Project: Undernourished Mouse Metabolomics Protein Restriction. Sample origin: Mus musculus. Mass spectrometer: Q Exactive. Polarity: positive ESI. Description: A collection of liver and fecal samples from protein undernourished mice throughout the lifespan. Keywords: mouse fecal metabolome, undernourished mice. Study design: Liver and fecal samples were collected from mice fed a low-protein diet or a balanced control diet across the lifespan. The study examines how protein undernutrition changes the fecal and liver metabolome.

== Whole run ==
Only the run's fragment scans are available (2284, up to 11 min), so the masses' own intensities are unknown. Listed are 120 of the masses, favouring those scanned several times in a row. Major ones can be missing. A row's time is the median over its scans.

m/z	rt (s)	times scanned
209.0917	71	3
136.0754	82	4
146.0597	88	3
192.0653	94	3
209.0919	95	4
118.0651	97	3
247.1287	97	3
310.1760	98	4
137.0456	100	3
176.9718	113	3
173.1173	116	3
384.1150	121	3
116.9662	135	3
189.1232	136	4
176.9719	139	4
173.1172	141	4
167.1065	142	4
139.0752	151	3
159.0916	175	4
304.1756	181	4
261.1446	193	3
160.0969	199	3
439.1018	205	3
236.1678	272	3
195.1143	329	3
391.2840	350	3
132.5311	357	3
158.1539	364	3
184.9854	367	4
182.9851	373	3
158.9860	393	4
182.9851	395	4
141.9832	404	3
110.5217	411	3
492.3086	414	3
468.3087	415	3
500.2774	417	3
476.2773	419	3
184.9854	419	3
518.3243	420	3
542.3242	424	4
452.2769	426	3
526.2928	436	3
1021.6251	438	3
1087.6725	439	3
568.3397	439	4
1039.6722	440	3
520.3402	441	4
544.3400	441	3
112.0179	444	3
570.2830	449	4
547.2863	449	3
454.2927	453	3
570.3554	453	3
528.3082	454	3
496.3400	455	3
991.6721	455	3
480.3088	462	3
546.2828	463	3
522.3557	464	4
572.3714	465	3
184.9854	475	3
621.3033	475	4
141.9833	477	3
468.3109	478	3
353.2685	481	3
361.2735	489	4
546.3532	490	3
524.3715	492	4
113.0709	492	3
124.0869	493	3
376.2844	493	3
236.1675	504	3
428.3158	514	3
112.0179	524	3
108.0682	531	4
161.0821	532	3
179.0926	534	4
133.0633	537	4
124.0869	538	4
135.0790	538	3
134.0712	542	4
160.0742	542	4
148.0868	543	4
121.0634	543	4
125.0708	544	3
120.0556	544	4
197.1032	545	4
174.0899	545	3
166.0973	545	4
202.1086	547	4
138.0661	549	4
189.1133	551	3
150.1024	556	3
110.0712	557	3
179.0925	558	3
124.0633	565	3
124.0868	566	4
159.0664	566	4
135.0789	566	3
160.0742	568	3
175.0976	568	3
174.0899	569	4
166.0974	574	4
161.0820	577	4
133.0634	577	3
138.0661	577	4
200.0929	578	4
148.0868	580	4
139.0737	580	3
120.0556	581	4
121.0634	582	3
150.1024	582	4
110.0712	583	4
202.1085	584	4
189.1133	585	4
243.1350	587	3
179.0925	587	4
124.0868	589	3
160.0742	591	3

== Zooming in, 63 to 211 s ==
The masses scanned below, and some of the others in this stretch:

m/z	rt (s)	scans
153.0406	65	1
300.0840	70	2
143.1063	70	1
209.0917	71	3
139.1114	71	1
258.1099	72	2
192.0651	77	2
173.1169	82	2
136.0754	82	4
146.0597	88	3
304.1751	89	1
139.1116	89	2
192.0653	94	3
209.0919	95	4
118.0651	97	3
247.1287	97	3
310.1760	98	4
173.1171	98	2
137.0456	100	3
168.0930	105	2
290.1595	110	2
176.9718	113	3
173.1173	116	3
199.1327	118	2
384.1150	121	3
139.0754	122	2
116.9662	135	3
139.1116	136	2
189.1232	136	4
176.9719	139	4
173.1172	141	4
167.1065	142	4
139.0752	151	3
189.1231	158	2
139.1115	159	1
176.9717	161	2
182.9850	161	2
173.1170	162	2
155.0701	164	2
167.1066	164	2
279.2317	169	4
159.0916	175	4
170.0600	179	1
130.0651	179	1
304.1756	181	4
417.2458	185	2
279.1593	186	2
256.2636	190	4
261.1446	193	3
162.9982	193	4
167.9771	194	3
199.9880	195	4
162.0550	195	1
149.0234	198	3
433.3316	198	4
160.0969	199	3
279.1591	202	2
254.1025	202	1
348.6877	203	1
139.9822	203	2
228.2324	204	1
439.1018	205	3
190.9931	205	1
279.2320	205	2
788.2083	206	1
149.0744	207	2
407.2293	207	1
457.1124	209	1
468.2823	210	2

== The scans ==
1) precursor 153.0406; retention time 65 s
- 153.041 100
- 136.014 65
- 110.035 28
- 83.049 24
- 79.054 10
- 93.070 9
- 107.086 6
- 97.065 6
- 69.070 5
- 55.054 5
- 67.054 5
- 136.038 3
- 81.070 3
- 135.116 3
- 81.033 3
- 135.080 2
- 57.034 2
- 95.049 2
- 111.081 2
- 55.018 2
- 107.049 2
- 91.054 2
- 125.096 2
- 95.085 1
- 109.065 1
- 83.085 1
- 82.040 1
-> Ion C5H5N4O2+, likely [M+H]+ of C5H4N4O2; structure open.
Ranked candidates for C5H4N4O2 [M+H]+: Oxypurinol, O=c1nc2[nH][nH]cc-2c(=O)[nH]1 (0.38); other (0.62)
Assigned peaks: 110.035: C4H4N3O+ (loss of HNCO); 153.041: precursor

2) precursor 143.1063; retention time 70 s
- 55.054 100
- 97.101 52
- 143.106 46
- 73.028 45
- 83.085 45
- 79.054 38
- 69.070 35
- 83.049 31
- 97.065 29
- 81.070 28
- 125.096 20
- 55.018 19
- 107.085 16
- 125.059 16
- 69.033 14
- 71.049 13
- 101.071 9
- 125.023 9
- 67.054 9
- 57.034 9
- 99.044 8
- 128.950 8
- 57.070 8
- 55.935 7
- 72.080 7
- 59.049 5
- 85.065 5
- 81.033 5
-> Ion C8H15O2+, likely [M+H]+ of C8H14O2; structure open.
Assigned peaks: 55.018: C3H3O+ (loss of C5H12O); 55.054: C4H7+ (loss of C4H8O2); 57.034: C3H5O+ (loss of C5H10O); 57.070: C4H9+ (loss of C4H6O2); 59.049: C3H7O+ (loss of C5H8O); 67.054: C5H7+ (loss of C3H8O2); 69.033: C4H5O+ (loss of C4H10O); 69.070: C5H9+ (loss of C3H6O2); 71.049: C4H7O+ (loss of C4H8O); 73.028: C3H5O2+ (loss of C5H10); 79.054: C6H7+; 81.033: C5H5O+; 81.070: C6H9+ (loss of C2H6O2); 83.049: C5H7O+ (loss of C3H8O); 83.085: C6H11+ (loss of C2H4O2); 85.065: C5H9O+ (loss of C3H6O); 97.065: C6H9O+ (loss of C2H6O); 97.101: C7H13+ (loss of CH2O2); 99.044: C5H7O2+ (loss of C3H8); 107.085: C8H11+ (loss of 2 H2O); 125.096: C8H13O+ (loss of H2O); 143.106: precursor

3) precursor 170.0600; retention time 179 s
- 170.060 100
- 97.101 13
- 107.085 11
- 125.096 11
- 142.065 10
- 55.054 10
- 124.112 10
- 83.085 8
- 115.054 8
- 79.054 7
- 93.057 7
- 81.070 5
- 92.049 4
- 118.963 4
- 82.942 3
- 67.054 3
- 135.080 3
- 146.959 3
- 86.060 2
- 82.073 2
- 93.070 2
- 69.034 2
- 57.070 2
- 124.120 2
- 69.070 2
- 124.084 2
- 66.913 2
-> The ion is C11H8NO+. A better scan would help confirm this.

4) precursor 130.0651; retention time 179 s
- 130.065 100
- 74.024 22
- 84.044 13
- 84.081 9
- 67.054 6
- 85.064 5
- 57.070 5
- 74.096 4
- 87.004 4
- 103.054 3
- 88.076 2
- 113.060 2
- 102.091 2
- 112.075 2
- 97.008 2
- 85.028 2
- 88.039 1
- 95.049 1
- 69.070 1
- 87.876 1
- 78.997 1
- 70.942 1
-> Ion formula probably C9H8N+. May be an in-source fragment.

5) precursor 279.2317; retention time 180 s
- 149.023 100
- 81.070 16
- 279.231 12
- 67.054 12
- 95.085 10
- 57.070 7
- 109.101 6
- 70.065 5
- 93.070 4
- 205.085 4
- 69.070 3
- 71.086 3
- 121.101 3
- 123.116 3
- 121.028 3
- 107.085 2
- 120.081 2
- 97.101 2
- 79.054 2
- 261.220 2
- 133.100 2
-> The ion is C18H31O2+. Some main peaks are unassigned, so the spectrum may be mixed.

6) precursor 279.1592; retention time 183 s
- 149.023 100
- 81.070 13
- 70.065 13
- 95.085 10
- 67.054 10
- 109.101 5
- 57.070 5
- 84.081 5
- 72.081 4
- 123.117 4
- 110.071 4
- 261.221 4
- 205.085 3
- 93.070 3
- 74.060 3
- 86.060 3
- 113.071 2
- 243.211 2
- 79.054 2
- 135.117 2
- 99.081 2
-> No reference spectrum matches. No formula scored well. Low-mass fragments fit 95.085 C7H11+, 81.070 C6H9+, 70.065 C4H8N+, 67.054 C5H7+.

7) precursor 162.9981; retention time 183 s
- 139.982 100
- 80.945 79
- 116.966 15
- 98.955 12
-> Likely inorganic or metal-containing ion.

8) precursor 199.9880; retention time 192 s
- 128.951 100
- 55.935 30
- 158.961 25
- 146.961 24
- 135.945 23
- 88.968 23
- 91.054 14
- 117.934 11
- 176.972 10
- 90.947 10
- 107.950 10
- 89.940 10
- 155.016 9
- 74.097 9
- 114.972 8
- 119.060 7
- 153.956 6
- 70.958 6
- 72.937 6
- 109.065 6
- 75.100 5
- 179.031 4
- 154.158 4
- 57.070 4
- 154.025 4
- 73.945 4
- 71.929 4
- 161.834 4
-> Likely inorganic or metal-containing ion.

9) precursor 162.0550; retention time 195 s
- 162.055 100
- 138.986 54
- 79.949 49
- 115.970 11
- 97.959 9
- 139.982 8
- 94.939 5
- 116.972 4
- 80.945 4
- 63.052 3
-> Likely inorganic or metal-containing ion.

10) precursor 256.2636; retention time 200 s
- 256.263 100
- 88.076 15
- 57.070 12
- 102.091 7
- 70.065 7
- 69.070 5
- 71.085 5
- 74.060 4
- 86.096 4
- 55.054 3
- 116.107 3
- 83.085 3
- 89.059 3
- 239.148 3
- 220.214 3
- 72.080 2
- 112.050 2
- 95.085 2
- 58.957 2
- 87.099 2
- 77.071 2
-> Ion C16H34NO+, likely [M+H]+ of C16H33NO; structure open.
Ranked candidates for C16H33NO [M+H]+: Palmitamide, CCCCCCCCCCCCCCCC(N)=O (0.19); other (0.81)
Assigned peaks: 55.054: C4H7+; 57.070: C4H9+; 69.070: C5H9+; 70.065: C4H8N+; 71.085: C5H11+; 72.080: C4H10N+; 74.060: C3H8NO+; 83.085: C6H11+; 86.096: C5H12N+; 88.076: C4H10NO+; 95.085: C7H11+; 102.091: C5H12NO+; 116.107: C6H14NO+; 256.263: precursor

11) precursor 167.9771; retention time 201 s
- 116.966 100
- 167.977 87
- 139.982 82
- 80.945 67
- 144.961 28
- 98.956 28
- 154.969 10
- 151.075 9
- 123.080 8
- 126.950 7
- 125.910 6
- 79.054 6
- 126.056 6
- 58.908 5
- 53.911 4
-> Likely inorganic or metal-containing ion.

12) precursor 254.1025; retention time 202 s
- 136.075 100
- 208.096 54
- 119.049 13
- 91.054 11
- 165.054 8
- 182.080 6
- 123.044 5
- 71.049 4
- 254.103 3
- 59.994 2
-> Tentatively N-Lactoyl-tyrosine (N-Lac-Tyr), CC(O)C(=O)NC(Cc1ccc(O)cc1)C(=O)O (C12H15NO5, [M+H]+). Class: Carboxylic acids and derivatives.
Ranked candidates for C12H15NO5 [M+H]+: N-Lactoyl-tyrosine (N-Lac-Tyr), CC(O)C(=O)NC(Cc1ccc(O)cc1)C(=O)O (0.65); other (0.35)
Assigned peaks: 71.049: C4H7O+; 91.054: C7H7+; 119.049: C8H7O+; 123.044: C7H7O2+; 136.075: C8H10NO+; 165.054: C9H9O3+ (loss of C3H7NO2); 182.080: C9H12NO3+ (loss of C3H4O2); 208.096: C11H14NO3+ (loss of CH2O2); 254.103: precursor

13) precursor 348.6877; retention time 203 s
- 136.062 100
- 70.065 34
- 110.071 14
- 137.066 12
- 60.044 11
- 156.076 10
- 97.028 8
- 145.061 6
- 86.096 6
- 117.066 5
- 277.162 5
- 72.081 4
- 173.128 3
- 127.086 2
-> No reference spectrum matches. No formula scored well. Low-mass fragments fit 145.061 C5H9N2O3+, 136.062 C5H6N5+, 110.071 C5H8N3+, 97.028 C5H5O2+, 86.096 C5H12N+, 70.065 C4H8N+, 60.044 C2H6NO+.

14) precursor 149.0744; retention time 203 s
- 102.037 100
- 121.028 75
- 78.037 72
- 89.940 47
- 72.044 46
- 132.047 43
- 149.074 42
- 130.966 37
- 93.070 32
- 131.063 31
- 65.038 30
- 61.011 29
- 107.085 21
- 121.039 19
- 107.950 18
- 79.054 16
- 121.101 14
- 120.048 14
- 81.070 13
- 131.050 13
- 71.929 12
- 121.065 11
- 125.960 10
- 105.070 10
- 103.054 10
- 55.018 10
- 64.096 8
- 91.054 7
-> Tentatively 3-amino-N-(2-sulfanylethyl)propanamide, NCCC(=O)NCCS (C5H12N2OS, [M+H]+). A better scan would help confirm this.
Ranked candidates for C5H12N2OS [M+H]+: 3-amino-N-(2-sulfanylethyl)propanamide, NCCC(=O)NCCS (0.65); other (0.35)
Assigned peaks: 55.018: C3H3O+; 61.011: C2H5S+ (loss of C3H8N2O); 65.038: C5H5+; 72.044: C3H6NO+ (loss of C2H7NS); 78.037: C2H8NS+ (loss of C3H5NO); 102.037: C4H8NS+ (loss of CH5NO); 120.048: C4H10NOS+ (loss of CH3N); 131.063: C5H11N2S+ (loss of H2O); 132.047: C5H10NOS+ (loss of NH3); 149.074: precursor

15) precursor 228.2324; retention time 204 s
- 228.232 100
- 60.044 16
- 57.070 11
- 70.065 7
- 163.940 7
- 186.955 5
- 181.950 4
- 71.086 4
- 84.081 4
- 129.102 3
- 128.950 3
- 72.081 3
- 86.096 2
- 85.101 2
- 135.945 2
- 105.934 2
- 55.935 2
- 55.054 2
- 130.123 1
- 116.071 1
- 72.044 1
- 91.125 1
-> Ion C14H30NO+, likely [M+H]+ of C14H29NO; structure open. A better scan would help confirm this.
Ranked candidates for C14H29NO [M+H]+: N-dodecylacetamide, CCCCCCCCCCCCNC(C)=O (0.33); other (0.67)
Assigned peaks: 55.054: C4H7+; 57.070: C4H9+; 60.044: C2H6NO+; 70.065: C4H8N+; 71.086: C5H11+; 72.044: C3H6NO+; 72.081: C4H10N+; 84.081: C5H10N+; 85.101: C6H13+; 86.096: C5H12N+; 130.123: C7H16NO+ (loss of C7H14); 228.232: precursor

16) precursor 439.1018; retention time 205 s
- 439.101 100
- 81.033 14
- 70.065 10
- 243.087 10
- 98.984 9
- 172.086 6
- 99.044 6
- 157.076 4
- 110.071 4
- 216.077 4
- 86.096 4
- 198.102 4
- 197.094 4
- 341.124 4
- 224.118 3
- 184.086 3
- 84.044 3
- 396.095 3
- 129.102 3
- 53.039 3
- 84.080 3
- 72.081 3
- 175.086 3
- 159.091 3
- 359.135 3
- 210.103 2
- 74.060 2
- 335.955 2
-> Ion C17H20N4O8P+, likely [M+H]+ of C17H19N4O8P; structure open.
Ranked candidates for C17H19N4O8P [M+H]+: Cc1cc2nc3c(O)nc(=O)nc-3n(CC(O)C(O)C3COP(=O)(O)O3)c2cc1C (0.14); Cc1cc2nc3c(=O)[nH]c(=O)nc-3n(CC(O)C3OP(=O)(O)OCC3O)c2cc1C (in silico) (0.05); Cc1cc2nc3c(=O)[nH]c(=O)nc-3n(C=CC(O)C(O)COP(=O)(O)O)c2cc1C (in silico) (0.03); other (0.78)
Assigned peaks: 53.039: C4H5+; 70.065: C4H8N+; 72.081: C4H10N+; 74.060: C3H8NO+; 81.033: C5H5O+; 84.044: C4H6NO+; 84.080: C5H10N+; 86.096: C5H12N+; 98.984: H4O4P+; 99.044: C5H7O2+; 110.071: C5H8N3+; 129.102: C6H13N2O+; 157.076: C10H9N2+; 159.091: C10H11N2+; 172.086: C10H10N3+; 175.086: C10H11N2O+; 184.086: C11H10N3+; 198.102: C12H12N3+; 210.103: C13H12N3+; 216.077: C11H10N3O2+; 224.118: C14H14N3+; 243.087: C12H11N4O2+; 341.124: C17H17N4O4+ (loss of H3PO4); 359.135: C17H19N4O5+ (loss of HPO3); 396.095: C16H19N3O7P+ (loss of HNCO); 439.101: precursor

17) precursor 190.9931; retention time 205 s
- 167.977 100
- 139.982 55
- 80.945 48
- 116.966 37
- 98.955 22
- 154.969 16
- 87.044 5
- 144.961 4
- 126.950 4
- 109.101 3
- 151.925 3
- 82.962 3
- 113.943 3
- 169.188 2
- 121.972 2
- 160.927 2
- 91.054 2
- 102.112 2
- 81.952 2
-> Likely inorganic or metal-containing ion.

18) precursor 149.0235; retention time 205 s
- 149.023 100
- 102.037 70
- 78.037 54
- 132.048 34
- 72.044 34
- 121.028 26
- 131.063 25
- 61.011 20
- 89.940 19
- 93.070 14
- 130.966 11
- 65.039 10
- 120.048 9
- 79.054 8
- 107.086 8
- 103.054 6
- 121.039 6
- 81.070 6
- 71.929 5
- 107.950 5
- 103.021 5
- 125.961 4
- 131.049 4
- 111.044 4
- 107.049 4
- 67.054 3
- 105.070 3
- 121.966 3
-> Ion formula probably C8H5O3+. May be an in-source fragment. Some main peaks are unassigned, so the spectrum may be mixed.

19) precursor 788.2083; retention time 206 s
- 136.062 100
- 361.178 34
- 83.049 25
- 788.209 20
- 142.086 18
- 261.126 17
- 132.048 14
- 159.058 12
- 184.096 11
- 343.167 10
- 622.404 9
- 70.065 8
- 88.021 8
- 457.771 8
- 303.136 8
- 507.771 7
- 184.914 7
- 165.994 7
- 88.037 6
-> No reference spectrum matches. No formula scored well. Low-mass fragments fit 142.086 C7H12NO2+, 136.062 C5H6N5+, 83.049 C5H7O+, 70.065 C4H8N+.

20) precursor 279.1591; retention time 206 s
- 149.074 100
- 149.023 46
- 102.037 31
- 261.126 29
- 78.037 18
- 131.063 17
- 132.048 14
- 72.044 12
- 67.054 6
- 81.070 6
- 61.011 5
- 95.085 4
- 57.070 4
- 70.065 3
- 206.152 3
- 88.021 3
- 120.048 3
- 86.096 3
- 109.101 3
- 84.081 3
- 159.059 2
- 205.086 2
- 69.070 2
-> The ion is C16H23O4+. Some main peaks are unassigned, so the spectrum may be mixed.

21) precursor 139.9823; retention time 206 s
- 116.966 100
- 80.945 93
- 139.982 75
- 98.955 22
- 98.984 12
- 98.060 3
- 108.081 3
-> Likely inorganic or metal-containing ion.

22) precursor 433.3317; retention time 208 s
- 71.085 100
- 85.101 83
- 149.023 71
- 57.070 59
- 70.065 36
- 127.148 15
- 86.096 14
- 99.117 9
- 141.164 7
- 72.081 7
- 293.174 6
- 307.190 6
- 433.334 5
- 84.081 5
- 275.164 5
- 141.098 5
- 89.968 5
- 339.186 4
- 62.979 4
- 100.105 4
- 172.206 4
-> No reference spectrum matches. No formula scored well. Low-mass fragments fit 141.164 C10H21+, 127.148 C9H19+, 99.117 C7H15+, 86.096 C5H12N+, 85.101 C6H13+, 84.081 C5H10N+, 72.081 C4H10N+, 71.085 C5H11+, 70.065 C4H8N+, 57.070 C4H9+.

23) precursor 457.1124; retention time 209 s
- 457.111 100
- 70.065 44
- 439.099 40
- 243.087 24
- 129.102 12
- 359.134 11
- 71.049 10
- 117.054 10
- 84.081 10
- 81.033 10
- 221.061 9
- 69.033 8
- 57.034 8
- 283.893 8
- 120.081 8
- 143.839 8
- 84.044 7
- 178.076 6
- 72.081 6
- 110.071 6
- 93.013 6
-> [M+H]+ of C17H21N4O9P, probably flavin mononucleotide, Cc1cc2nc3c(O)nc(=O)nc-3n(CC(O)C(O)C(O)COP(=O)(O)O)c2cc1C. Class: Pteridines and derivatives.
Ranked candidates for C17H21N4O9P [M+H]+: flavin mononucleotide, Cc1cc2nc3c(O)nc(=O)nc-3n(CC(O)C(O)C(O)COP(=O)(O)O)c2cc1C (0.83); Cc1cc2nc3c(=O)[nH]c(=O)nc-3n(CC(O)C(OP(=O)(O)O)C(O)CO)c2cc1C (0.04); other (0.13)
Assigned peaks: 57.034: C3H5O+; 69.033: C4H5O+; 70.065: C4H8N+; 71.049: C4H7O+; 72.081: C4H10N+; 81.033: C5H5O+; 84.044: C4H6NO+; 84.081: C5H10N+; 110.071: C5H8N3+; 117.054: C5H9O3+; 120.081: C8H10N+; 129.102: C6H13N2O+; 178.076: C14H10+•; 243.087: C12H11N4O2+ from *n1c2nc(=O)nc(O)c-2nc2cc(C)c(C)cc21; 359.134: C17H19N4O5+ from *CC(O)C(O)C(O)Cn1c2nc(=O)nc(O)c-2nc2cc(C)c(C)cc21; 439.099: C17H20N4O8P+ (loss of H2O); 457.111: precursor

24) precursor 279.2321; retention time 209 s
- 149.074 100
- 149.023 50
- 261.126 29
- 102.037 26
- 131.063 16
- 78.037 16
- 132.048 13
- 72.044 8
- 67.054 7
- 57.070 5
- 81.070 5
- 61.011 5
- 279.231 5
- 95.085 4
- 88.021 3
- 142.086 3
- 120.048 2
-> The ion is C18H31O2+. A better scan would help confirm this. Some main peaks are unassigned, so the spectrum may be mixed.

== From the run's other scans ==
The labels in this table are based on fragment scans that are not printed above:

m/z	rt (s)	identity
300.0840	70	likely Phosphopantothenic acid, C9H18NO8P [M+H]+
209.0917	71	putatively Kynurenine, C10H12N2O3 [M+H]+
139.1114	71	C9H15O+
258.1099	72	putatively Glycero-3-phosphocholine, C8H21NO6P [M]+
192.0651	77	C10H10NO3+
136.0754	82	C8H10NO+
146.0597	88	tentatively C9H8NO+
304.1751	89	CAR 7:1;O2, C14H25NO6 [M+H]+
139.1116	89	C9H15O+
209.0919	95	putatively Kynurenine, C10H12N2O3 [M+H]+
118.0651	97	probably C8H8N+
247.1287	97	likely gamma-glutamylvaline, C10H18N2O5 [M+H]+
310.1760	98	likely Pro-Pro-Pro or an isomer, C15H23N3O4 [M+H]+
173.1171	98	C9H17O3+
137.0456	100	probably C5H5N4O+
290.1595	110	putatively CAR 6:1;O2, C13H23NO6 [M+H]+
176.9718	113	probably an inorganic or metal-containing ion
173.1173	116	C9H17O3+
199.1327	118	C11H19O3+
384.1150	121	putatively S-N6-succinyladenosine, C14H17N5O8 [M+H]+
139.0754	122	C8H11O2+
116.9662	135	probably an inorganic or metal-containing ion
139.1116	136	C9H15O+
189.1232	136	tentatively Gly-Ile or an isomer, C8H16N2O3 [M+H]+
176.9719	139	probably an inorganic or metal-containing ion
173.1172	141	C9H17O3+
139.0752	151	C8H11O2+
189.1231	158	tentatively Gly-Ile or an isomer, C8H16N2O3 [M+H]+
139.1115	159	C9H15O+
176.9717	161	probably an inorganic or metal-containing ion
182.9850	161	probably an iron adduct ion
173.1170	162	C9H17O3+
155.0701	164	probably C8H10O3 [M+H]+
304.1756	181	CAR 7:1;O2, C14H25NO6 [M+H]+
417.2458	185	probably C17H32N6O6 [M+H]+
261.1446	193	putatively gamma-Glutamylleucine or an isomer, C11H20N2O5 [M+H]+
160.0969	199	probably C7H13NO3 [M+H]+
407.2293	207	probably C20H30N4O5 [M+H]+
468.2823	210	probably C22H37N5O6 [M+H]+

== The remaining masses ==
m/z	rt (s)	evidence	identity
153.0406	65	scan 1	probably C5H4N4O2 [M+H]+
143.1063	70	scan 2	probably C8H14O2 [M+H]+
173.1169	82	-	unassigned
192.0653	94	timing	probably [M+H-NH3]+ of the molecule that gives 209.0919 (putatively Kynurenine)
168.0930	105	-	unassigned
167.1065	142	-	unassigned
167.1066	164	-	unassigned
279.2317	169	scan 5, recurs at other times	probably C18H31O2+ (the spectrum may be mixed) (perhaps background, or a peak's tail)
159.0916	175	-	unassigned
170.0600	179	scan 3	probably C11H8NO+
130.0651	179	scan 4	tentatively C9H8N+
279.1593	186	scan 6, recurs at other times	unassigned (perhaps background, or a peak's tail)
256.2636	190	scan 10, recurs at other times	probably C16H33NO [M+H]+ (perhaps background, or a peak's tail)
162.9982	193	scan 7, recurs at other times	probably an inorganic or metal-containing ion (perhaps background, or a peak's tail)
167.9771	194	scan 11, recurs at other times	probably an inorganic or metal-containing ion (perhaps background, or a peak's tail)
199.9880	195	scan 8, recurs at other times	probably an inorganic or metal-containing ion (perhaps background, or a peak's tail)
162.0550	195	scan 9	probably an inorganic or metal-containing ion
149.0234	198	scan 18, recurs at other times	tentatively C8H5O3+ (the spectrum may be mixed) (perhaps background, or a peak's tail)
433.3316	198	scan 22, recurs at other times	unassigned (perhaps background, or a peak's tail)
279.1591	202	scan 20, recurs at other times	probably C16H23O4+ (the spectrum may be mixed) (perhaps background, or a peak's tail)
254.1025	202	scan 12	tentatively N-Lactoyl-tyrosine (N-Lac-Tyr), C12H15NO5 [M+H]+
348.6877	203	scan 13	unassigned
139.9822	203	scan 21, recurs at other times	probably an inorganic or metal-containing ion (perhaps background, or a peak's tail)
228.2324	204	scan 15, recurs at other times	probably C14H29NO [M+H]+ (perhaps background, or a peak's tail)
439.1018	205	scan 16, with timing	probably [M+H-H2O]+ of the molecule that gives 457.1124 (likely flavin mononucleotide)
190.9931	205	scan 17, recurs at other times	probably an inorganic or metal-containing ion (perhaps background, or a peak's tail)
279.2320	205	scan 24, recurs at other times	probably C18H31O2+ (the spectrum may be mixed) (perhaps background, or a peak's tail)
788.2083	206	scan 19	unassigned
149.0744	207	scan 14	tentatively 3-amino-N-(2-sulfanylethyl)propanamide, C5H12N2OS [M+H]+
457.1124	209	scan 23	likely flavin mononucleotide, C17H21N4O9P [M+H]+

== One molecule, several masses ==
- At 95 s, 2 masses probably come from one molecule, putatively Kynurenine (C10H12N2O3): 209.0919 [M+H]+ and 192.0653 [M+H-NH3]+.
- At 209 s, 2 masses probably come from one molecule, likely flavin mononucleotide (C17H21N4O9P): 457.1124 [M+H]+ and 439.1018 [M+H-H2O]+.